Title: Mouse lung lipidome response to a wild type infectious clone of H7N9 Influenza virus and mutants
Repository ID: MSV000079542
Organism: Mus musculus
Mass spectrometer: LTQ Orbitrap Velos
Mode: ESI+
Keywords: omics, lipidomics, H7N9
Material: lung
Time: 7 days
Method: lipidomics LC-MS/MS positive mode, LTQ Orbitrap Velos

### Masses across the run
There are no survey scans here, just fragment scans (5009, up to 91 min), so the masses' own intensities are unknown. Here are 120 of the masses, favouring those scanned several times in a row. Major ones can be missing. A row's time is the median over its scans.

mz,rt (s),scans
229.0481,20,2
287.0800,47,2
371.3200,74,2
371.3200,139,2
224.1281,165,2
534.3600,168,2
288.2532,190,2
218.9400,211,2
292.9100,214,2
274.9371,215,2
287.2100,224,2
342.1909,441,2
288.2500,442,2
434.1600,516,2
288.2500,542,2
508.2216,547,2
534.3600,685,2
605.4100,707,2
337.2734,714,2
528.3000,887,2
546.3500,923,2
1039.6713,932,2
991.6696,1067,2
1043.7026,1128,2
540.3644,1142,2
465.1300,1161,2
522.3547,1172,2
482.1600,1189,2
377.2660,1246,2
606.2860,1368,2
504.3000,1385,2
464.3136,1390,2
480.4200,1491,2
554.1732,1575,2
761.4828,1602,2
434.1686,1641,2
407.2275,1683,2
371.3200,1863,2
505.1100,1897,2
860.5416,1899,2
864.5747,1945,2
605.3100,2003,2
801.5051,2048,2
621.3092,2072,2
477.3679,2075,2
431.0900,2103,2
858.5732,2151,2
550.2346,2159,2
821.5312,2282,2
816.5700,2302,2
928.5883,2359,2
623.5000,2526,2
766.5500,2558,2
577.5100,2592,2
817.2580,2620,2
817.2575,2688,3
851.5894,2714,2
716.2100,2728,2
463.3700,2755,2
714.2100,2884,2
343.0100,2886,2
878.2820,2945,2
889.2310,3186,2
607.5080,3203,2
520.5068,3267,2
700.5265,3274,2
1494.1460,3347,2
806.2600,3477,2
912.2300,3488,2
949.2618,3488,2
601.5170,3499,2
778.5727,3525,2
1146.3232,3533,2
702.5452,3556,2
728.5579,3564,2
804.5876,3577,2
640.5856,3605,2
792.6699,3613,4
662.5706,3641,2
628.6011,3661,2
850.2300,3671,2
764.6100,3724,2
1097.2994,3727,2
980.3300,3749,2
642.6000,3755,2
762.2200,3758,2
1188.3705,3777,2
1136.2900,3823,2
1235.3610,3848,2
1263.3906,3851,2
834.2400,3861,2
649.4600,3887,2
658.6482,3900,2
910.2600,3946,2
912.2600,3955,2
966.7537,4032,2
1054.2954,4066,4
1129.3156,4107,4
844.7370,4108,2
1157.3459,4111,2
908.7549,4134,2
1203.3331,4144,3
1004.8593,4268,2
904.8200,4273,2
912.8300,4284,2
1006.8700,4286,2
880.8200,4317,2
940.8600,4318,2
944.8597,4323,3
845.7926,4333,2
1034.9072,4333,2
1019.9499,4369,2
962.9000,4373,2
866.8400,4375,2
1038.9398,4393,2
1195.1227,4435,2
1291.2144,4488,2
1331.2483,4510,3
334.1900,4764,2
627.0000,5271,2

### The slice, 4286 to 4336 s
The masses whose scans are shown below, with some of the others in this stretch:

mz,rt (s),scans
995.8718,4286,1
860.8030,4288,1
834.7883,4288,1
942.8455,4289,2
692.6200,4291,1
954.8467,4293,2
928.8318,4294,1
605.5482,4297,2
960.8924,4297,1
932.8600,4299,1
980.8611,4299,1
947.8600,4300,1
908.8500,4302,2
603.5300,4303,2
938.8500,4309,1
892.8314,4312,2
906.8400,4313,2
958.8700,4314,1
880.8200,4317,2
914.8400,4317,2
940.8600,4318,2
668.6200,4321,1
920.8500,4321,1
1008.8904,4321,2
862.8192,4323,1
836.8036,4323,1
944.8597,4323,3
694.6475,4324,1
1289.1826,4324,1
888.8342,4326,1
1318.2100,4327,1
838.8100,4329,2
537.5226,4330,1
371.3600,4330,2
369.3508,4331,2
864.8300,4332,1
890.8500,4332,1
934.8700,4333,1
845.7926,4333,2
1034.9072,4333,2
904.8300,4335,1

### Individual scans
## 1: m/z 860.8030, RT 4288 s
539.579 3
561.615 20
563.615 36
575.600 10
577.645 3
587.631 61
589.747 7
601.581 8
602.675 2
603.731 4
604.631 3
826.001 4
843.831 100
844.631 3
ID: Ion formula probably C55H106NO5+. This scan alone may not settle the call.

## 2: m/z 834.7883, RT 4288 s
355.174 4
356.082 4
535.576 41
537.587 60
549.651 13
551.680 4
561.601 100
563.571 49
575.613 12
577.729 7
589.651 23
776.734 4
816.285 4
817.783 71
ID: Ion formula probably C53H104NO5+. This scan alone may not settle the call.

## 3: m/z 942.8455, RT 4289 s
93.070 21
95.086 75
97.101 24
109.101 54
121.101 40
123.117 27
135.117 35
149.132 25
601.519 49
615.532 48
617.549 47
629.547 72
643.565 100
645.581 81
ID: triacylglycerol; TG 57:4; C60H108O6; [M+NH4]+.
Assigned peaks: 93.070 = C7H9+; 95.086 = C7H11+; 97.101 = C7H13+; 109.101 = C8H13+; 121.101 = C9H13+; 123.117 = C9H15+; 135.117 = C10H15+; 149.132 = C11H17+; 601.519 = C39H69O4+; 615.532 = C40H71O4+; 617.549 = C40H73O4+; 643.565 = C42H75O4+; 645.581 = C42H77O4+

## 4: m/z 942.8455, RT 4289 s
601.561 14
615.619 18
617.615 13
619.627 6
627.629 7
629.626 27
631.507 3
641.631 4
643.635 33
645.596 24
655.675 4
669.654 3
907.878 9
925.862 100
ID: Ion formula probably C60H112NO6+.

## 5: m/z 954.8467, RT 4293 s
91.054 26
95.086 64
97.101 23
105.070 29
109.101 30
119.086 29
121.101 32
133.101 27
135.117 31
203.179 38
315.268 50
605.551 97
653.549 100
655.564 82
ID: [M+NH4]+ of TG 58:5, C61H108O6 (rule-based lipid annotation).
Assigned peaks: 91.054 = C7H7+; 95.086 = C7H11+; 97.101 = C7H13+; 105.070 = C8H9+; 109.101 = C8H13+; 119.086 = C9H11+; 121.101 = C9H13+; 133.101 = C10H13+; 135.117 = C10H15+; 203.179 = C15H23+; 315.268 = C22H35O+; 605.551 = C39H73O4+; 653.549 = C43H73O4+; 655.564 = C43H75O4+

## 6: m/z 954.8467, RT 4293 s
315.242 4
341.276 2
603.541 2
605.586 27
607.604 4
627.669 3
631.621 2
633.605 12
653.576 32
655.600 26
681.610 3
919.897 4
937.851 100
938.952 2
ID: Ion formula probably C61H112NO6+. This scan alone may not settle the call.

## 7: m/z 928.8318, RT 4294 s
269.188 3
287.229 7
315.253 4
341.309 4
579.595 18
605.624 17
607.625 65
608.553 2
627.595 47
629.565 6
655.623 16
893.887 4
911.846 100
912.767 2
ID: Ion formula probably C59H110NO6+.
Assigned peaks: 605.624 = C41H81O2+; 627.595 = C42H77NO2+•; 655.623 = C41H83O5+

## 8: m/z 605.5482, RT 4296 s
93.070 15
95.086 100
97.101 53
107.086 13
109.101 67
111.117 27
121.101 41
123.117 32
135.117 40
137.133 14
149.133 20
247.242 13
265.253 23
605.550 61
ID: Composition C39H73O4+; not identified further. Likely class: Glycerolipids.
Assigned peaks: 93.070 = C7H9+; 95.086 = C7H11+; 97.101 = C7H13+; 107.086 = C8H11+; 109.101 = C8H13+; 111.117 = C8H15+; 121.101 = C9H13+; 123.117 = C9H15+; 135.117 = C10H15+; 137.133 = C10H17+; 149.133 = C11H17+; 247.242 = C18H31+; 265.253 = C18H33O+; 605.550 = precursor

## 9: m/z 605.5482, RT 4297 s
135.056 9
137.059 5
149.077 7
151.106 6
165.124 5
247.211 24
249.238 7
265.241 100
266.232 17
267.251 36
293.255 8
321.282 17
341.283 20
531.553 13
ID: Ion formula probably C39H73O4+. This scan alone may not settle the call.

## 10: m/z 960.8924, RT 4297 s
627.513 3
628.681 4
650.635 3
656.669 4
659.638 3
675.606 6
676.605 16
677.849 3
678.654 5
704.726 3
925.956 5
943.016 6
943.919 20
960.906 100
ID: Ion formula probably C61H118NO6+.

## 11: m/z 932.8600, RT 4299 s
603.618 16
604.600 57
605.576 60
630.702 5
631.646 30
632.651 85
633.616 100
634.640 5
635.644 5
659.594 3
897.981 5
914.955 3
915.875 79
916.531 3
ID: Ion formula probably C59H114NO6+.

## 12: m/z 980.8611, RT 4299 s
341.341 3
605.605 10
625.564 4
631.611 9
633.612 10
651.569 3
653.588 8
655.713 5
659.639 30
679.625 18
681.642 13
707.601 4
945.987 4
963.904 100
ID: Ion formula probably C63H114NO6+. Much of the strong signal is not assigned to this ion.

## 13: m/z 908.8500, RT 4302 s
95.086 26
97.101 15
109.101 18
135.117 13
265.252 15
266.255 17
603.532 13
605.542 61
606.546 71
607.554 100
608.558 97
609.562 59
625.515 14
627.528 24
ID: Small ions: 135.117 C10H15+, 109.101 C8H13+, 97.101 C7H13+, 95.086 C7H11+.

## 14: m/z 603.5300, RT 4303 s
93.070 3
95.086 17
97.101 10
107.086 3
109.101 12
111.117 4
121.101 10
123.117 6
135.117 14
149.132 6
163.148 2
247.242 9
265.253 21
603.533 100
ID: C39H71O4+; most likely C39H72O5 as [M+H-H2O]+. No structure assigned. Likely class: Glycerolipids.
Assigned peaks: 93.070 = C7H9+; 95.086 = C7H11+; 97.101 = C7H13+; 107.086 = C8H11+; 109.101 = C8H13+; 111.117 = C8H15+; 121.101 = C9H13+; 123.117 = C9H15+; 135.117 = C10H15+; 149.132 = C11H17+; 163.148 = C12H19+; 247.242 = C18H31+; 265.253 = C18H33O+; 603.533 = precursor

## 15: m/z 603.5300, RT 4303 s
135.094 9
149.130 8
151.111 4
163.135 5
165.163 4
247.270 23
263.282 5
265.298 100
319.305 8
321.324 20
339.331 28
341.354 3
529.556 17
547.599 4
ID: Composition C39H71O4+; not identified further. This scan alone may not settle the call. Much of the strong signal is not assigned to this ion.

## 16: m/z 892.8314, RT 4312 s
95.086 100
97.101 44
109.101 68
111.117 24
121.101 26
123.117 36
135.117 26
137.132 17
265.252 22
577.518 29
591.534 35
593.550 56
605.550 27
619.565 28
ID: [M+NH4]+ of TG 53:1, C56H106O6 (rule-based lipid annotation). Sum composition; the individual chains are not resolved.
Assigned peaks: 95.086 = C7H11+; 97.101 = C7H13+; 109.101 = C8H13+; 111.117 = C8H15+; 121.101 = C9H13+; 123.117 = C9H15+; 135.117 = C10H15+; 137.132 = C10H17+; 265.252 = C18H33O+; 577.518 = C37H69O4+; 591.534 = C38H71O4+; 593.550 = C38H73O4+; 605.550 = C39H73O4+; 619.565 = C40H75O4+

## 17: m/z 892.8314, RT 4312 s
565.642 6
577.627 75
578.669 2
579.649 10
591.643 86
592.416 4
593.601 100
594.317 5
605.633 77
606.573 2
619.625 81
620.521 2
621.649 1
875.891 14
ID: Ion formula probably C56H110NO6+. This scan alone may not settle the call.
Assigned peaks: 577.627 = C40H81O+; 591.643 = C41H83O+

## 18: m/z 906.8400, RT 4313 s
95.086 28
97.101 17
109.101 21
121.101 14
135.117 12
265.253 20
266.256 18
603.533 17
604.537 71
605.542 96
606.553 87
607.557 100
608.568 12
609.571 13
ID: Small ions: 135.117 C10H15+, 121.101 C9H13+, 109.101 C8H13+, 97.101 C7H13+, 95.086 C7H11+.

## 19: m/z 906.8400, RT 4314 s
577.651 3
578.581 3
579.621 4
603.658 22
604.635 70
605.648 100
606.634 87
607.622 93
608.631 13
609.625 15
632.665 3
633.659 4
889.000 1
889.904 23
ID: Ion formula probably C57H110NO6+. The selected precursor is its M+2 isotope peak.

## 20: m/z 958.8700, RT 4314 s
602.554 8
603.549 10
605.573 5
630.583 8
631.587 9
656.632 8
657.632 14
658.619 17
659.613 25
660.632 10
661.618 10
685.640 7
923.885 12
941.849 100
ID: Ion formula probably C61H114NO6+. The selected precursor is its M+2 isotope peak.

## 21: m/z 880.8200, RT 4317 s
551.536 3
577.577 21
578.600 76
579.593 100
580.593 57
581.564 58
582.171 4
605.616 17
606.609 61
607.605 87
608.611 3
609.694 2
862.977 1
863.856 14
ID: Ion formula probably C55H108NO6+. The selected precursor is its M+2 isotope peak.

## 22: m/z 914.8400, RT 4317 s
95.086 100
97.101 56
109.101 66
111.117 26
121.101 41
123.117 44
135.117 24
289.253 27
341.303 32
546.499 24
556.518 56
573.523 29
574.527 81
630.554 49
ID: Ion formula probably C59H110NO5+. The selected precursor is its M+2 isotope peak.

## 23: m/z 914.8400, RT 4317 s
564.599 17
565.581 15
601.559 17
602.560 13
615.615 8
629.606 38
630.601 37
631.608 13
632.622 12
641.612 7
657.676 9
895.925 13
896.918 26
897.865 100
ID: Ion formula probably C59H110NO5+. The selected precursor is its M+2 isotope peak.

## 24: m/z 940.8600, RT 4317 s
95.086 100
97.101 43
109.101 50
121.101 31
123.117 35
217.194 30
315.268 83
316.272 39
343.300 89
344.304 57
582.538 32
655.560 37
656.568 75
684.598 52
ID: Small ions: 123.117 C9H15+, 121.101 C9H13+, 109.101 C8H13+, 97.101 C7H13+, 95.086 C7H11+.

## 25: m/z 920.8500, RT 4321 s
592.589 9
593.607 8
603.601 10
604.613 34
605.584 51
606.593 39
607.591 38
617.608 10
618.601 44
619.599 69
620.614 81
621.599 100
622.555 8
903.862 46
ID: Ion formula probably C58H112NO6+. The selected precursor is its M+2 isotope peak.

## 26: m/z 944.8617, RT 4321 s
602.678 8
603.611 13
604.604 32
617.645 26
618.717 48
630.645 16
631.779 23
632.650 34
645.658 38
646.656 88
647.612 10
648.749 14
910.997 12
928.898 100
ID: Ion formula probably C60H114NO6+.

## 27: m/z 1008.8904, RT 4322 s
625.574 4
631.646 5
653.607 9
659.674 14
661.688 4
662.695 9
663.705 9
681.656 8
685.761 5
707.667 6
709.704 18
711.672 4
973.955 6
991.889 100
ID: Ion formula probably C65H118NO6+.
Assigned peaks: 653.607 = C41H81O5+; 681.656 = C47H85O2+; 685.761 = C49H97+; 707.667 = C49H87O2+; 709.704 = C46H93O4+; 991.889 = C65H117NO5+•

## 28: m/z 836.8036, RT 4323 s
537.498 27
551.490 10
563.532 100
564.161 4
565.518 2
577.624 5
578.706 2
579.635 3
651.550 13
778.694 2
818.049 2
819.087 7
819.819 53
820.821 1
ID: Ion formula probably C53H106NO5+.

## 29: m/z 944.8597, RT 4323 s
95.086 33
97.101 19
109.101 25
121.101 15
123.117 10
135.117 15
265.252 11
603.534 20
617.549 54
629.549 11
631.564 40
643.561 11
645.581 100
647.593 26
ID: Lipid: TG 57:3 (C60H110O6, [M+NH4]+). Only the total of carbons and double bonds is known.
Assigned peaks: 95.086 = C7H11+; 97.101 = C7H13+; 109.101 = C8H13+; 121.101 = C9H13+; 123.117 = C9H15+; 135.117 = C10H15+; 265.252 = C18H33O+; 603.534 = C39H71O4+; 617.549 = C40H73O4+; 629.549 = C41H73O4+; 631.564 = C41H75O4+; 645.581 = C42H77O4+

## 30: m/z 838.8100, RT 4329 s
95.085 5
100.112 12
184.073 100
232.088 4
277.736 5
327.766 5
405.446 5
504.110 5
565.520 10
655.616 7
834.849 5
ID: Small ions: 100.112 C6H14N+, 95.085 C7H11+.

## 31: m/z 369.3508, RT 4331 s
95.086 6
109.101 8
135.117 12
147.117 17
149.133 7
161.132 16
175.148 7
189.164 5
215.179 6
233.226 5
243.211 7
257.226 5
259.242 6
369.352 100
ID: Composition C27H45+; not identified further. Likely class: Steroids and steroid derivatives.
Assigned peaks: 95.086 = C7H11+; 109.101 = C8H13+; 135.117 = C10H15+; 147.117 = C11H15+; 149.133 = C11H17+; 161.132 = C12H17+; 175.148 = C13H19+ loss of C14H26; 189.164 = C14H21+ loss of C13H24; 215.179 = C16H23+ loss of C11H22; 233.226 = C17H29+ loss of C10H16; 243.211 = C18H27+ loss of C9H18; 257.226 = C19H29+ loss of C8H16; 259.242 = C19H31+ loss of C8H14; 369.352 = precursor

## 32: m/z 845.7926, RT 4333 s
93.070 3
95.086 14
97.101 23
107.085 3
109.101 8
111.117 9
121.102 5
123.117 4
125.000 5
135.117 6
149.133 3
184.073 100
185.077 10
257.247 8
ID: Small ions: 135.117 C10H15+, 111.117 C8H15+, 109.101 C8H13+, 97.101 C7H13+, 95.086 C7H11+.

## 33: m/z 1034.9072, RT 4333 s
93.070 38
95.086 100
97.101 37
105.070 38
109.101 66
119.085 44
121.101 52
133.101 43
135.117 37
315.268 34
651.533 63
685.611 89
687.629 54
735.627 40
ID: Ion formula probably C67H120NO6+.
Assigned peaks: 93.070 = C7H9+; 95.086 = C7H11+; 97.101 = C7H13+; 105.070 = C8H9+; 109.101 = C8H13+; 119.085 = C9H11+; 121.101 = C9H13+; 133.101 = C10H13+; 135.117 = C10H15+; 315.268 = C22H35O+; 651.533 = C43H71O4+; 685.611 = C45H81O4+; 687.629 = C45H83O4+; 735.627 = C49H83O4+

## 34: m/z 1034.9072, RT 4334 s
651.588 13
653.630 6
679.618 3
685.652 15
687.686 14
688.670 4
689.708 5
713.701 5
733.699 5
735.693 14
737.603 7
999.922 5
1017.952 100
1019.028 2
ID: Ion formula probably C67H120NO6+. Much of the strong signal is not assigned to this ion.

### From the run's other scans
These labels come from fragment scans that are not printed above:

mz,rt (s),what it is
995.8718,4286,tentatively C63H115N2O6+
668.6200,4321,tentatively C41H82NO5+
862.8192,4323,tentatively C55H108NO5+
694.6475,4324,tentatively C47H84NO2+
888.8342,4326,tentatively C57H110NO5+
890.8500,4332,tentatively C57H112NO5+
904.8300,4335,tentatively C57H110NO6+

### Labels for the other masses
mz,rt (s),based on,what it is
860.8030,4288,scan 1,tentatively C55H106NO5+
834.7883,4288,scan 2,tentatively C53H104NO5+
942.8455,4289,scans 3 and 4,"TG 57:4, C60H108O6 [M+NH4]+"
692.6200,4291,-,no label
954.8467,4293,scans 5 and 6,"TG 58:5, C61H108O6 [M+NH4]+"
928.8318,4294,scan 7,tentatively C59H110NO6+
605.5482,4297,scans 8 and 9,C39H73O4+
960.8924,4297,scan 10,tentatively C61H118NO6+
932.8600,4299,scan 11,tentatively C59H114NO6+
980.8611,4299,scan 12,tentatively C63H114NO6+ (the spectrum may be mixed)
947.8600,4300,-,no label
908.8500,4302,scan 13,no label
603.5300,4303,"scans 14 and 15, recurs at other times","probably C39H72O5 [M+H-H2O]+ (perhaps background, or a peak's tail)"
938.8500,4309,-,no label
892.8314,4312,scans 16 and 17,"TG 53:1, C56H106O6 [M+NH4]+"
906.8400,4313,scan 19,perhaps an isotope peak of C57H110NO6+
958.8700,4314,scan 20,perhaps an isotope peak of C61H114NO6+
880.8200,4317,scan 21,perhaps an isotope peak of C55H108NO6+
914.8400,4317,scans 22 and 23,perhaps an isotope peak of C59H110NO5+
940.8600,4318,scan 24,no label
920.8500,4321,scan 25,perhaps an isotope peak of C58H112NO6+
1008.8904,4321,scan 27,tentatively C65H118NO6+
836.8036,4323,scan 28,tentatively C53H106NO5+
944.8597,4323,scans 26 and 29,"TG 57:3, C60H110O6 [M+NH4]+"
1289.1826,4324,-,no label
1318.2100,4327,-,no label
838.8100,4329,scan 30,no label
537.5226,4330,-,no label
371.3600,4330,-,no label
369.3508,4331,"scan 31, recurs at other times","C27H45+ (perhaps background, or a peak's tail)"
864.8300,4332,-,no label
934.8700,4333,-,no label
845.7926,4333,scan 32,no label
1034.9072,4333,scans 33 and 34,tentatively C67H120NO6+